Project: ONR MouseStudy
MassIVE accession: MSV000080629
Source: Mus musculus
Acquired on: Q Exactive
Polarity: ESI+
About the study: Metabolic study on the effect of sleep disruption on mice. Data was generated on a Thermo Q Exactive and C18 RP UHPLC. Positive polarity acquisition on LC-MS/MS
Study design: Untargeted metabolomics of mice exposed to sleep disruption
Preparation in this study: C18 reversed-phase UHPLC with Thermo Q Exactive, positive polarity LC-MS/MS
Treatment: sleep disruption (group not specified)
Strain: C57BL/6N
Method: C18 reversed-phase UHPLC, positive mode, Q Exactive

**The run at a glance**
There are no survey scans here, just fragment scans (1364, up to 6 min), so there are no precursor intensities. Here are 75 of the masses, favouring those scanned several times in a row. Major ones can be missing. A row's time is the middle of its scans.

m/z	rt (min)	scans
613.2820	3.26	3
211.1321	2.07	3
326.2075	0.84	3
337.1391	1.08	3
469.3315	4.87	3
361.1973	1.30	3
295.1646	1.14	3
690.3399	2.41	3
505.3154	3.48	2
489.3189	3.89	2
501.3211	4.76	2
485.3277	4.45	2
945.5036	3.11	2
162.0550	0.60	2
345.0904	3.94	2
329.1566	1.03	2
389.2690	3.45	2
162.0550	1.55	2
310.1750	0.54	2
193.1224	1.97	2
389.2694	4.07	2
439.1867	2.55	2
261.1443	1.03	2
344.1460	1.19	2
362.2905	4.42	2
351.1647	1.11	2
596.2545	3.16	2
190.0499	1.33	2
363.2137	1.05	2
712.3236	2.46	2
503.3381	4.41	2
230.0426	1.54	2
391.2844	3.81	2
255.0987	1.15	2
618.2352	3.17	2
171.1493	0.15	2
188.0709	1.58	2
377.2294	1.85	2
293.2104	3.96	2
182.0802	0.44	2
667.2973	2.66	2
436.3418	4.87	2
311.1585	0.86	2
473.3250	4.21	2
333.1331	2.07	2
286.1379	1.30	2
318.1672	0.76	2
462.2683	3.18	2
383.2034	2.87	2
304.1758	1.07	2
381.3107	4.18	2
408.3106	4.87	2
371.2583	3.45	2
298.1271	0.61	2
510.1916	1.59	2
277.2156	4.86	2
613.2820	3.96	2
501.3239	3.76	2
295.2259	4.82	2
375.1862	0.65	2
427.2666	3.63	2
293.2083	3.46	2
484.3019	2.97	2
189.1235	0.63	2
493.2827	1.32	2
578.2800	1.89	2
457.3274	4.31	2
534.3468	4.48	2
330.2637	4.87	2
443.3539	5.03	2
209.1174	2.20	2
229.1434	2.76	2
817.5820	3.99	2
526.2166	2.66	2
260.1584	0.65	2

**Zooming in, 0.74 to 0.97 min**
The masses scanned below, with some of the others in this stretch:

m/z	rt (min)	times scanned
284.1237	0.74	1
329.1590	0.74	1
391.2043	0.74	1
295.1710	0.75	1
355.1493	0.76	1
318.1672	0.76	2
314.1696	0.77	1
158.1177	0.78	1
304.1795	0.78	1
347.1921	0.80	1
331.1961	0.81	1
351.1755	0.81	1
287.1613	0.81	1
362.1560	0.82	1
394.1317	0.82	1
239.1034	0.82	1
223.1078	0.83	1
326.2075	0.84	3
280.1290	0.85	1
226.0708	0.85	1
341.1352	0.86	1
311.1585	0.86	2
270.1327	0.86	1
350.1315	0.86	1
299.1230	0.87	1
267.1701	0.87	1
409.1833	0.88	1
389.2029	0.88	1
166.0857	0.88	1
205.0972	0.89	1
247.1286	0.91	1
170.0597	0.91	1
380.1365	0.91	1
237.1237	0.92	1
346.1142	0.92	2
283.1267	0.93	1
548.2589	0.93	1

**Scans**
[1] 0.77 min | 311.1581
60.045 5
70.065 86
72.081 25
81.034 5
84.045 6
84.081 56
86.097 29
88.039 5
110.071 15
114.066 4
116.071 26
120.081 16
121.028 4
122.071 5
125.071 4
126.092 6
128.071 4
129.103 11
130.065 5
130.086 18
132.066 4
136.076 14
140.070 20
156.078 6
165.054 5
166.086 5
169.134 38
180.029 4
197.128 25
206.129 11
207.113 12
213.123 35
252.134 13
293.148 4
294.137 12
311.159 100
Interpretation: Tentative composition C15H23N2O5+.
Fragment ions: 60.045: C2H6NO+; 70.065: C4H8N+; 72.081: C4H10N+; 81.034: C5H5O+; 84.045: C4H6NO+; 84.081: C5H10N+; 86.097: C5H12N+; 88.039: C3H6NO2+; 116.071: C5H10NO2+ loss of C10H13NO3; 120.081: C8H10N+ loss of C7H13NO5; 121.028: C7H5O2+ loss of C8H18N2O3; 125.071: C6H9N2O+ loss of C9H14O4; 126.092: C7H12NO+ loss of C8H11NO4; 128.071: C6H10NO2+ loss of C9H13NO3; 129.103: C6H13N2O+ loss of C9H10O4; 130.065: C9H8N+ loss of C6H15NO5; 130.086: C6H12NO2+ loss of C9H11NO3; 132.066: C5H10NO3+ loss of C10H13NO2; 136.076: C8H10NO+ loss of C7H13NO4; 140.070: C7H10NO2+ loss of C8H13NO3; 165.054: C9H9O3+ loss of C6H14N2O2; 166.086: C9H12NO2+ loss of C6H11NO3; 169.134: C9H17N2O+ loss of C6H6O4; 180.029: C8H6NO4+ loss of C7H17NO; 197.128: C10H17N2O2+ loss of C5H6O3; 206.129: C13H18O2+•; 207.113: C11H15N2O2+ loss of C4H8O3; 213.123: C10H17N2O3+ loss of C5H6O2; 311.159: precursor

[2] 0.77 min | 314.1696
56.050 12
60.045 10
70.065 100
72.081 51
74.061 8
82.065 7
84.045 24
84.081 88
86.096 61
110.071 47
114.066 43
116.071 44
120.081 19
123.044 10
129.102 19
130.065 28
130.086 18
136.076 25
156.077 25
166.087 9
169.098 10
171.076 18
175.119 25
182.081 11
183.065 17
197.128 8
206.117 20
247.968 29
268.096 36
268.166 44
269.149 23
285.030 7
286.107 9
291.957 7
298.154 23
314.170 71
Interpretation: Ion C14H24N3O5+, likely [M+H]+ of C14H23N3O5; structure open.
Fragment ions: 56.050: C3H6N+; 60.045: C2H6NO+; 70.065: C4H8N+; 72.081: C4H10N+; 74.061: C3H8NO+; 82.065: C5H8N+; 84.045: C4H6NO+; 84.081: C5H10N+; 86.096: C5H12N+; 110.071: C5H8N3+; 114.066: C4H8N3O+; 116.071: C5H10NO2+ loss of C9H14N2O3; 120.081: C8H10N+ loss of C6H14N2O5; 123.044: C7H7O2+ loss of C7H17N3O3; 129.102: C6H13N2O+ loss of C8H11NO4; 130.065: C9H8N+; 130.086: C6H12NO2+ loss of C8H12N2O3; 136.076: C8H10NO+ loss of C6H14N2O4; 156.077: C6H10N3O2+ loss of C8H14O3; 166.087: C9H12NO2+ loss of C5H12N2O3; 169.098: C8H13N2O2+ loss of C6H11NO3; 171.076: C7H11N2O3+ loss of C7H13NO2; 182.081: C9H12NO3+ loss of C5H12N2O2; 183.065: C9H11O4+ loss of C5H13N3O; 197.128: C10H17N2O2+ loss of C4H7NO3; 206.117: C12H16NO2+ loss of C2H8N2O3; 268.166: C13H22N3O3+ loss of CH2O2; 269.149: C13H21N2O4+ loss of CH3NO; 298.154: C14H22N2O5+•; 314.170: precursor

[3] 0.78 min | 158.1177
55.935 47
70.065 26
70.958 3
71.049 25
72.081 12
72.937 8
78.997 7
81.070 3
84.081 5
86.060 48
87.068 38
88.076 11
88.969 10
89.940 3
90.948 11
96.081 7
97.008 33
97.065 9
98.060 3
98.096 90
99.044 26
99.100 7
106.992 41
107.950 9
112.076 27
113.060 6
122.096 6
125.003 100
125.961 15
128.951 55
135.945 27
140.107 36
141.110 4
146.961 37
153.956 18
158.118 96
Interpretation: Ion C8H16NO2+, likely [M+H]+ of C8H15NO2; structure open.

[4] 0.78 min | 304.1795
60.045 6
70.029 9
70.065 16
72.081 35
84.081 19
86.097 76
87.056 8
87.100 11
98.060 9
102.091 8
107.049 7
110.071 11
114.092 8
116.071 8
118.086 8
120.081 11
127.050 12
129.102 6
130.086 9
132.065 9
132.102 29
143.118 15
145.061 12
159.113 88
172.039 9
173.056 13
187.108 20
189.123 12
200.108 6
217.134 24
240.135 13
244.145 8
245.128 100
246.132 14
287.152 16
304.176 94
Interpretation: Low-mass fragments fit 159.113 C7H15N2O2+, 132.102 C6H14NO2+, 130.086 C6H12NO2+, 129.102 C6H13N2O+, 127.050 C5H7N2O2+, 120.081 C8H10N+, 118.086 C5H12NO2+, 116.071 C5H10NO2+, 114.092 C6H12NO+, 87.056 C3H7N2O+, 86.097 C5H12N+, 84.081 C5H10N+, 72.081 C4H10N+, 70.065 C4H8N+, 70.029 C3H4NO+, 60.045 C2H6NO+. Commonly read as 86.097 (leucine or isoleucine immonium), 84.081 (lysine or pipecolate immonium), 70.065 (proline immonium), though other structures fit.

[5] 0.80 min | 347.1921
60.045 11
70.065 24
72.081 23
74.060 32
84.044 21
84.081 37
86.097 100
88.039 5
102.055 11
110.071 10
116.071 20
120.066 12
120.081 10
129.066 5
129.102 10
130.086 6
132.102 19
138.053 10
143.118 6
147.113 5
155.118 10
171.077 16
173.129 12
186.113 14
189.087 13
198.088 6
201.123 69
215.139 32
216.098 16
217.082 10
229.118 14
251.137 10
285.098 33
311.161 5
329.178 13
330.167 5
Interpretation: Ion C14H27N4O6+, likely [M+H]+ of C14H26N4O6; structure open.
Fragment ions: 60.045: C2H6NO+; 70.065: C4H8N+; 72.081: C4H10N+; 74.060: C3H8NO+; 84.044: C4H6NO+; 84.081: C5H10N+; 86.097: C5H12N+; 88.039: C3H6NO2+; 102.055: C4H8NO2+; 110.071: C5H8N3+; 116.071: C5H10NO2+; 120.066: C4H10NO3+; 120.081: C8H10N+; 129.066: C5H9N2O2+; 129.102: C6H13N2O+; 130.086: C6H12NO2+; 132.102: C6H14NO2+; 143.118: C7H15N2O+; 147.113: C6H15N2O2+; 155.118: C8H15N2O+ loss of C6H12N2O5; 171.077: C7H11N2O3+ loss of C7H16N2O3; 173.129: C8H17N2O2+ loss of C6H10N2O4; 186.113: C9H16NO3+ loss of C5H11N3O3; 189.087: C7H13N2O4+ loss of C7H14N2O2; 198.088: C8H12N3O3+ loss of C6H15NO3; 201.123: C9H17N2O3+ loss of C5H10N2O3; 215.139: C10H19N2O3+ loss of C4H8N2O3; 216.098: C8H14N3O4+ loss of C6H13NO2; 217.082: C8H13N2O5+ loss of C6H14N2O; 229.118: C10H17N2O4+ loss of C4H10N2O2; 330.167: C14H24N3O6+ loss of NH3

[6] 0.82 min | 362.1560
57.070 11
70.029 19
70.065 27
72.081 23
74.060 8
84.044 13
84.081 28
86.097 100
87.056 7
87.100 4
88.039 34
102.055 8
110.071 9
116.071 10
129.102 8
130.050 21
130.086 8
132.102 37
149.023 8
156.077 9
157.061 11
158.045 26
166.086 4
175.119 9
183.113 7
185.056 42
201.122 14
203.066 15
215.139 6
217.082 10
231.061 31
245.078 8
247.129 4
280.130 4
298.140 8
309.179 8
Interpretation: Ion C14H24N3O8+, likely [M+H]+ of C14H23N3O8; structure open.
Structure candidates for C14H23N3O8 [M+H]+, most likely first: Asp-Asp-Ile, CCC(C)C(NC(=O)C(CC(=O)O)NC(=O)C(N)CC(=O)O)C(=O)O 12%; Asp-Asp-Leu, CC(C)CC(NC(=O)C(CC(=O)O)NC(=O)C(N)CC(=O)O)C(=O)O 11%; none of these 77%
Fragment ions: 57.070: C4H9+; 70.029: C3H4NO+; 70.065: C4H8N+; 72.081: C4H10N+; 74.060: C3H8NO+; 84.044: C4H6NO+; 84.081: C5H10N+; 86.097: C5H12N+; 87.056: C3H7N2O+; 88.039: C3H6NO2+; 102.055: C4H8NO2+; 110.071: C5H8N3+; 116.071: C5H10NO2+; 129.102: C6H13N2O+; 130.050: C5H8NO3+; 130.086: C6H12NO2+; 132.102: C6H14NO2+; 149.023: C8H5O3+; 156.077: C6H10N3O2+; 157.061: C6H9N2O3+; 158.045: C6H8NO4+; 166.086: C9H12NO2+ loss of C5H12N2O6; 183.113: C9H15N2O2+ loss of C5H9NO6; 185.056: C7H9N2O4+ loss of C7H15NO4; 201.122: C9H17N2O3+ loss of C5H7NO5; 203.066: C7H11N2O5+ loss of C7H13NO3; 215.139: C10H19N2O3+ loss of C4H5NO5; 217.082: C8H13N2O5+ loss of C6H11NO3; 231.061: C8H11N2O6+ loss of C6H13NO2; 245.078: C9H13N2O6+ loss of C5H11NO2; 247.129: C10H19N2O5+ loss of C4H5NO3; 280.130: C13H18N3O4+; 298.140: C13H20N3O5+ loss of CH2O2 + H2O

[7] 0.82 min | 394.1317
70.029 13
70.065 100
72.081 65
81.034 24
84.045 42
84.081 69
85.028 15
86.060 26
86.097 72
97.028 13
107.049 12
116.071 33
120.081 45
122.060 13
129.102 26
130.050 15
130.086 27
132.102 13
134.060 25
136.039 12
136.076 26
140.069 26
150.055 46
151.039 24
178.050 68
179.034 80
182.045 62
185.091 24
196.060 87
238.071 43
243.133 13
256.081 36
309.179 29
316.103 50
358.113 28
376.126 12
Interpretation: Ion C15H24NO11+, likely [M+H]+ of C15H23NO11; structure open.
Structure candidates for C15H23NO11 [M+H]+, most likely first: CC(=O)NC1C(O)CC(O)(C(=O)O)OC1C(OC(C)=O)C(O)COC(C)=O 22%; CC(=O)NC1C(O)CC(O)(C(=O)O)OC1C(O)C(COC(C)=O)OC(C)=O 12%; CC(=O)NC(C(O)CC(=O)C(=O)O)C(O)C(OC(C)=O)C(O)COC(C)=O 6%; none of these 60%
Fragment ions: 70.029: C3H4NO+; 70.065: C4H8N+; 72.081: C4H10N+; 81.034: C5H5O+; 84.045: C4H6NO+; 84.081: C5H10N+; 85.028: C4H5O2+; 86.060: C4H8NO+; 86.097: C5H12N+; 97.028: C5H5O2+; 107.049: C7H7O+; 116.071: C5H10NO2+; 120.081: C8H10N+; 122.060: C7H8NO+; 130.050: C5H8NO3+; 130.086: C6H12NO2+; 132.102: C6H14NO2+; 134.060: C8H8NO+; 136.039: C7H6NO2+; 136.076: C8H10NO+; 150.055: C8H8NO2+; 151.039: C8H7O3+; 178.050: C9H8NO3+; 179.034: C9H7O4+; 182.045: C8H8NO4+; 196.060: C9H10NO4+ loss of C6H14O7; 256.081: C11H14NO6+ loss of C4H10O5; 316.103: C13H18NO8+ loss of C2H6O3; 358.113: C15H20NO9+ loss of 2 H2O; 376.126: C15H22NO10+ loss of H2O

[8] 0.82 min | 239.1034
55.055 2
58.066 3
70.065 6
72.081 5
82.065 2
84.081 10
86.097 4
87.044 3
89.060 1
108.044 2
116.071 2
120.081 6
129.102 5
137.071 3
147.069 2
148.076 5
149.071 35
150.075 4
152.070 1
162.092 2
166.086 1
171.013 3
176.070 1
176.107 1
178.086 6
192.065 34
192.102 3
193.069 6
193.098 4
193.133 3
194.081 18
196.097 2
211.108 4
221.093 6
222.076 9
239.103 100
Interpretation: Tentative composition C11H15N2O4+.
Fragment ions: 55.055: C4H7+ loss of C7H8N2O4; 58.066: C3H8N+ loss of C8H7NO4; 70.065: C4H8N+ loss of C7H7NO4; 72.081: C4H10N+ loss of C7H5NO4; 82.065: C5H8N+ loss of C6H7NO4; 84.081: C5H10N+ loss of C6H5NO4; 86.097: C5H12N+ loss of C6H3NO4; 87.044: C4H7O2+ loss of C7H8N2O2; 108.044: C6H6NO+ loss of C5H9NO3; 116.071: C5H10NO2+ loss of C6H5NO2; 120.081: C8H10N+ loss of C3H5NO4; 137.071: C7H9N2O+ loss of C4H6O3; 148.076: C9H10NO+ loss of C2H5NO3; 149.071: C8H9N2O+ loss of C3H6O3; 162.092: C10H12NO+ loss of CH3NO3; 178.086: C10H12NO2+ loss of CH3NO2; 192.065: C10H10NO3+ loss of CH5NO; 193.098: C10H13N2O2+ loss of CH2O2; 194.081: C10H12NO3+ loss of CH3NO; 196.097: C10H14NO3+ loss of HNCO; 211.108: C10H15N2O3+ loss of CO; 221.093: C11H13N2O3+ loss of H2O; 222.076: C11H12NO4+ loss of NH3; 239.103: precursor

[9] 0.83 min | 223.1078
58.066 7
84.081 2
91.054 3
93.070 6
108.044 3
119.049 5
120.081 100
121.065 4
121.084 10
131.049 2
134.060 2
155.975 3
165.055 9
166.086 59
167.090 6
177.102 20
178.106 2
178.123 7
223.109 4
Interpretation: [M+H]+ of Glycyl-L-phenylalanine (C11H14N2O3); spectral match. NCC(=O)NC(Cc1ccccc1)C(=O)O.
Fragment ions: 58.066: C3H8N+ loss of C8H7NO3; 84.081: C5H10N+ loss of C6H5NO3; 91.054: C7H7+ benzyl/tropylium; 93.070: C7H9+ from *Cc1ccccc1; 108.044: C6H6NO+ loss of C5H9NO2; 119.049: C8H7O+ loss of C3H8N2O2; 120.081: C8H10N+ phenylalanine immonium; 121.065: C8H9O+ loss of C3H6N2O2; 131.049: C9H7O+ loss of C2H8N2O2; 134.060: C8H8NO+ loss of C3H7NO2; 165.055: C9H9O3+ loss of C2H6N2; 166.086: C9H12NO2+ from *NC(Cc1ccccc1)C(=O)O; 177.102: C10H13N2O+ loss of CH2O2; 223.109: precursor

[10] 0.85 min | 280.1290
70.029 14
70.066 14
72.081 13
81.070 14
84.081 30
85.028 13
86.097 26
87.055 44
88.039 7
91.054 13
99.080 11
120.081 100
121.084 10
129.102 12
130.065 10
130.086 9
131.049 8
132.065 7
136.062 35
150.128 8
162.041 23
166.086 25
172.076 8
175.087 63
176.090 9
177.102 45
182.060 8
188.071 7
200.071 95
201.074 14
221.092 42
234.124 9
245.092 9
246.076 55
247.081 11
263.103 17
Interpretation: [M+H]+ of asparaginyl-phenylalanine (C13H17N3O4); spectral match. NC(=O)CC(N)C(=O)NC(Cc1ccccc1)C(=O)O.
Fragment ions: 70.029: C3H4NO+; 70.066: C4H8N+; 72.081: C4H10N+; 84.081: C5H10N+ loss of C8H8N2O4; 86.097: C5H12N+ loss of C8H6N2O4; 87.055: C3H7N2O+ loss of C10H11NO3; 91.054: C7H7+ benzyl/tropylium; 120.081: C8H10N+ phenylalanine immonium; 130.065: C9H8N+ loss of C4H10N2O4; 130.086: C6H12NO2+ loss of C7H6N2O2; 131.049: C9H7O+ loss of C4H11N3O3; 166.086: C9H12NO2+ from *NC(Cc1ccccc1)C(=O)O; 172.076: C11H10NO+ loss of C2H8N2O3; 175.087: C10H11N2O+ loss of C3H7NO3; 177.102: C10H13N2O+ loss of C3H5NO3; 182.060: C12H8NO+; 200.071: C12H10NO2+; 221.092: C11H13N2O3+ from *C(N)C(=O)NC(Cc1ccccc1)C(=O)O; 234.124: C12H16N3O2+ loss of CH2O2; 245.092: C13H13N2O3+ loss of H2O + NH3; 263.103: C13H15N2O4+ loss of NH3

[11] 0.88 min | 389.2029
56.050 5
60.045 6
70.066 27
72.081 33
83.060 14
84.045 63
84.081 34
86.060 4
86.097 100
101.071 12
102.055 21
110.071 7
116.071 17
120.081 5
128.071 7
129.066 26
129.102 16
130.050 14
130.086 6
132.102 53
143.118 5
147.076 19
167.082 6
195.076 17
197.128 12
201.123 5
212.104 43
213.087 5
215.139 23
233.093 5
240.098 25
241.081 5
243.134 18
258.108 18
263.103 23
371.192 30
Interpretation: Ion C16H29N4O7+, likely [M+H]+ of C16H28N4O7; structure open.
Structure candidates for C16H28N4O7 [M+H]+, most likely first: Gln-Glu-Leu, CC(C)CC(NC(=O)C(CCC(=O)O)NC(=O)C(N)CCC(N)=O)C(=O)O 34%; Gln-Glu-Ile, CCC(C)C(NC(=O)C(CCC(=O)O)NC(=O)C(N)CCC(N)=O)C(=O)O 9%; Glu-Gln-Leu, CC(C)CC(NC(=O)C(CCC(N)=O)NC(=O)C(N)CCC(=O)O)C(=O)O 8%; none of these 49%
Fragment ions: 56.050: C3H6N+; 60.045: C2H6NO+; 70.066: C4H8N+; 72.081: C4H10N+; 83.060: C4H7N2+; 84.045: C4H6NO+; 84.081: C5H10N+; 86.060: C4H8NO+; 86.097: C5H12N+; 101.071: C4H9N2O+; 102.055: C4H8NO2+; 110.071: C5H8N3+; 116.071: C5H10NO2+; 120.081: C8H10N+; 128.071: C6H10NO2+; 129.066: C5H9N2O2+; 129.102: C6H13N2O+; 130.050: C5H8NO3+; 130.086: C6H12NO2+; 132.102: C6H14NO2+; 143.118: C7H15N2O+; 147.076: C5H11N2O3+; 167.082: C8H11N2O2+; 195.076: C9H11N2O3+ loss of C7H18N2O4; 197.128: C10H17N2O2+ loss of C6H12N2O5; 201.123: C9H17N2O3+ loss of C7H12N2O4; 212.104: C9H14N3O3+ loss of C7H15NO4; 213.087: C9H13N2O4+ loss of C7H16N2O3; 215.139: C10H19N2O3+ loss of C6H10N2O4; 240.098: C10H14N3O4+ loss of C6H15NO3; 241.081: C10H13N2O5+ loss of C6H16N2O2; 243.134: C11H19N2O4+ loss of C5H10N2O3; 258.108: C10H16N3O5+ loss of C6H13NO2; 263.103: C13H15N2O4+; 371.192: C16H27N4O6+ loss of H2O

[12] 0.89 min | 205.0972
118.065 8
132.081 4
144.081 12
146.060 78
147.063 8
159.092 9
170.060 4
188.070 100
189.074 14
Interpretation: Tryptophan, C11H12N2O2, [M+H]+, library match (level 2). SMILES NC(Cc1c[nH]c2ccccc12)C(=O)O The isomer O=C(O)CNCc1c[nH]c2ccccc12 fits about as well.
Fragment ions: 118.065: C8H8N+ loss of C3H5NO2; 132.081: C9H10N+ loss of C2H3NO2; 144.081: C10H10N+ loss of CH3NO2; 146.060: C9H8NO+ loss of C2H5NO; 159.092: C10H11N2+ loss of CH2O2; 170.060: C11H8NO+ loss of H2O + NH3; 188.070: C11H10NO2+ loss of NH3

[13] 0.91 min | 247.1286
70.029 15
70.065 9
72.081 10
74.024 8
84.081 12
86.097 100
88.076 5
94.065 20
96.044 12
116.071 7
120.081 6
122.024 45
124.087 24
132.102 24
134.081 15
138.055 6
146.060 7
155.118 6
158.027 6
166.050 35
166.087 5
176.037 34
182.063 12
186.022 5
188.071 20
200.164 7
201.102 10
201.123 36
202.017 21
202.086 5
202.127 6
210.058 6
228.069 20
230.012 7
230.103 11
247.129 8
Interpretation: Composition C10H19N2O5+; not identified further.
Structure candidates for C10H18N2O5 [M+H]+, most likely first: Asp-Ile, CCC(C)C(NC(=O)C(N)CC(=O)O)C(=O)O 7%; beta-Aspartylleucine, CC(C)CC(NC(=O)CC(N)C(=O)O)C(=O)O 6%; Leu-Asp, CC(C)CC(N)C(=O)NC(CC(=O)O)C(=O)O 4%; none of these 83%
Fragment ions: 70.029: C3H4NO+ loss of C7H15NO4; 70.065: C4H8N+ loss of C6H11NO5; 72.081: C4H10N+ loss of C6H9NO5; 74.024: C2H4NO2+ loss of C8H15NO3; 84.081: C5H10N+ loss of C5H9NO5; 86.097: C5H12N+ loss of C5H7NO5; 88.076: C4H10NO+ loss of C6H9NO4; 94.065: C6H8N+ loss of C4H11NO5; 96.044: C5H6NO+ loss of C5H13NO4; 116.071: C5H10NO2+ loss of C5H9NO3; 120.081: C8H10N+; 122.024: C6H4NO2+; 132.102: C6H14NO2+ loss of C4H5NO3; 134.081: C5H12NO3+ loss of C5H7NO2; 138.055: C7H8NO2+; 146.060: C9H8NO+; 155.118: C8H15N2O+ loss of C2H4O4; 166.050: C8H8NO3+; 166.087: C9H12NO2+; 201.123: C9H17N2O3+ loss of CH2O2; 230.103: C10H16NO5+ loss of NH3; 247.129: precursor

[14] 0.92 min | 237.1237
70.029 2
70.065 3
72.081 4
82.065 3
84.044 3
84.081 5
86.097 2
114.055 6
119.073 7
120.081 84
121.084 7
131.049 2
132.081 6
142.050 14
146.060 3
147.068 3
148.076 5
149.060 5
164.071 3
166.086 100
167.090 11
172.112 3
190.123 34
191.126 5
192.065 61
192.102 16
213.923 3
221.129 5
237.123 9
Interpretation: Composition C12H17N2O3+; not identified further.
Structure candidates for C12H16N2O3 [M+H]+, most likely first: Ala-phe, CC(N)C(=O)NC(Cc1ccccc1)C(=O)O 29%; 2-(ethylcarbamoylamino)-3-phenylpropanoic acid, CCNC(=O)NC(Cc1ccccc1)C(=O)O 8%; beta-Ala-Phe, NCCC(=O)NC(Cc1ccccc1)C(=O)O 3%; none of these 60%
Fragment ions: 84.081: C5H10N+ loss of C7H7NO3; 114.055: C5H8NO2+ loss of C7H9NO; 120.081: C8H10N+ loss of C4H7NO3; 132.081: C9H10N+ loss of C3H7NO3; 142.050: C6H8NO3+ loss of C6H9N; 148.076: C9H10NO+ loss of C3H7NO2; 149.060: C9H9O2+ loss of C3H8N2O; 166.086: C9H12NO2+ loss of C3H5NO; 192.065: C10H10NO3+ loss of C2H7N; 192.102: C11H14NO2+ loss of CH3NO; 237.123: precursor

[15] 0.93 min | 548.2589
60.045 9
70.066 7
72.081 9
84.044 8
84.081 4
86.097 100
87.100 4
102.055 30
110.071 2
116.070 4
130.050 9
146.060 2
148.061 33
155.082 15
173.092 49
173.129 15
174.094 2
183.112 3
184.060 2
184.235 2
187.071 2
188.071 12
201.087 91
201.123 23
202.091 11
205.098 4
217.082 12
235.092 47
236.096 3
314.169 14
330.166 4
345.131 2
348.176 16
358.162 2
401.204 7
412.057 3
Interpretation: Ion C22H38N5O11+, likely [M+H]+ of C22H37N5O11; structure open.
Fragment ions: 60.045: C2H6NO+; 70.066: C4H8N+; 72.081: C4H10N+; 84.044: C4H6NO+; 84.081: C5H10N+; 86.097: C5H12N+; 102.055: C4H8NO2+; 130.050: C5H8NO3+; 148.061: C5H10NO4+; 155.082: C7H11N2O2+; 173.092: C7H13N2O3+; 173.129: C8H17N2O2+; 188.071: C11H10NO2+; 201.087: C8H13N2O4+; 201.123: C9H17N2O3+; 217.082: C8H13N2O5+; 235.092: C8H15N2O6+; 314.169: C14H24N3O5+; 348.176: C14H26N3O7+

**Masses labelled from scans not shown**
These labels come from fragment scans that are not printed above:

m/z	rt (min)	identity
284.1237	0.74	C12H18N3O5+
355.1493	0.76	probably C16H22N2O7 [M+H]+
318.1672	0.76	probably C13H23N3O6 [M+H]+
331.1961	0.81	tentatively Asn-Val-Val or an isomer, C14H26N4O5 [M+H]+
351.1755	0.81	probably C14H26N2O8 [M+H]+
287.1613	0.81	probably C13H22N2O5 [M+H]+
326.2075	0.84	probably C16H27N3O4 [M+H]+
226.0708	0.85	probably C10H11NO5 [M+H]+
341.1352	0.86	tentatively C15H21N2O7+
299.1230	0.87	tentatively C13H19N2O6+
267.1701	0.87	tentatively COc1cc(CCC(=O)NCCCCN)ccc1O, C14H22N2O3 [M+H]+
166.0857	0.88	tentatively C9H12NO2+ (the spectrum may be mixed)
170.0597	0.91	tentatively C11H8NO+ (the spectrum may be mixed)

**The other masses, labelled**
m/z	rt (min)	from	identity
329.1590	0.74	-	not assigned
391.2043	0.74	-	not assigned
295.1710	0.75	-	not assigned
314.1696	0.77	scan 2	probably C14H23N3O5 [M+H]+
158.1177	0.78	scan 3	probably C8H15NO2 [M+H]+
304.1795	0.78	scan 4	not assigned
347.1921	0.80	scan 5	probably C14H26N4O6 [M+H]+
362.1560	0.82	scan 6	probably C14H23N3O8 [M+H]+
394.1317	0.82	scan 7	probably C15H23NO11 [M+H]+
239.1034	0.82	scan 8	tentatively C11H15N2O4+
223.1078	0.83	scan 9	putatively Glycyl-L-phenylalanine, C11H14N2O3 [M+H]+
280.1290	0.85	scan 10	putatively asparaginyl-phenylalanine, C13H17N3O4 [M+H]+
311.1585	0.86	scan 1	tentatively C15H23N2O5+
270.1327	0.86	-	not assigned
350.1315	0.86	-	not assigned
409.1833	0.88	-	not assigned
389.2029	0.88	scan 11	probably C16H28N4O7 [M+H]+
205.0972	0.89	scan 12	putatively Tryptophan or an isomer, C11H12N2O2 [M+H]+
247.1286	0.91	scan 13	C10H19N2O5+
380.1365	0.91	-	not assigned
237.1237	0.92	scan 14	C12H17N2O3+
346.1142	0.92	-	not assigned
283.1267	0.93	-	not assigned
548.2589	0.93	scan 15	probably C22H37N5O11 [M+H]+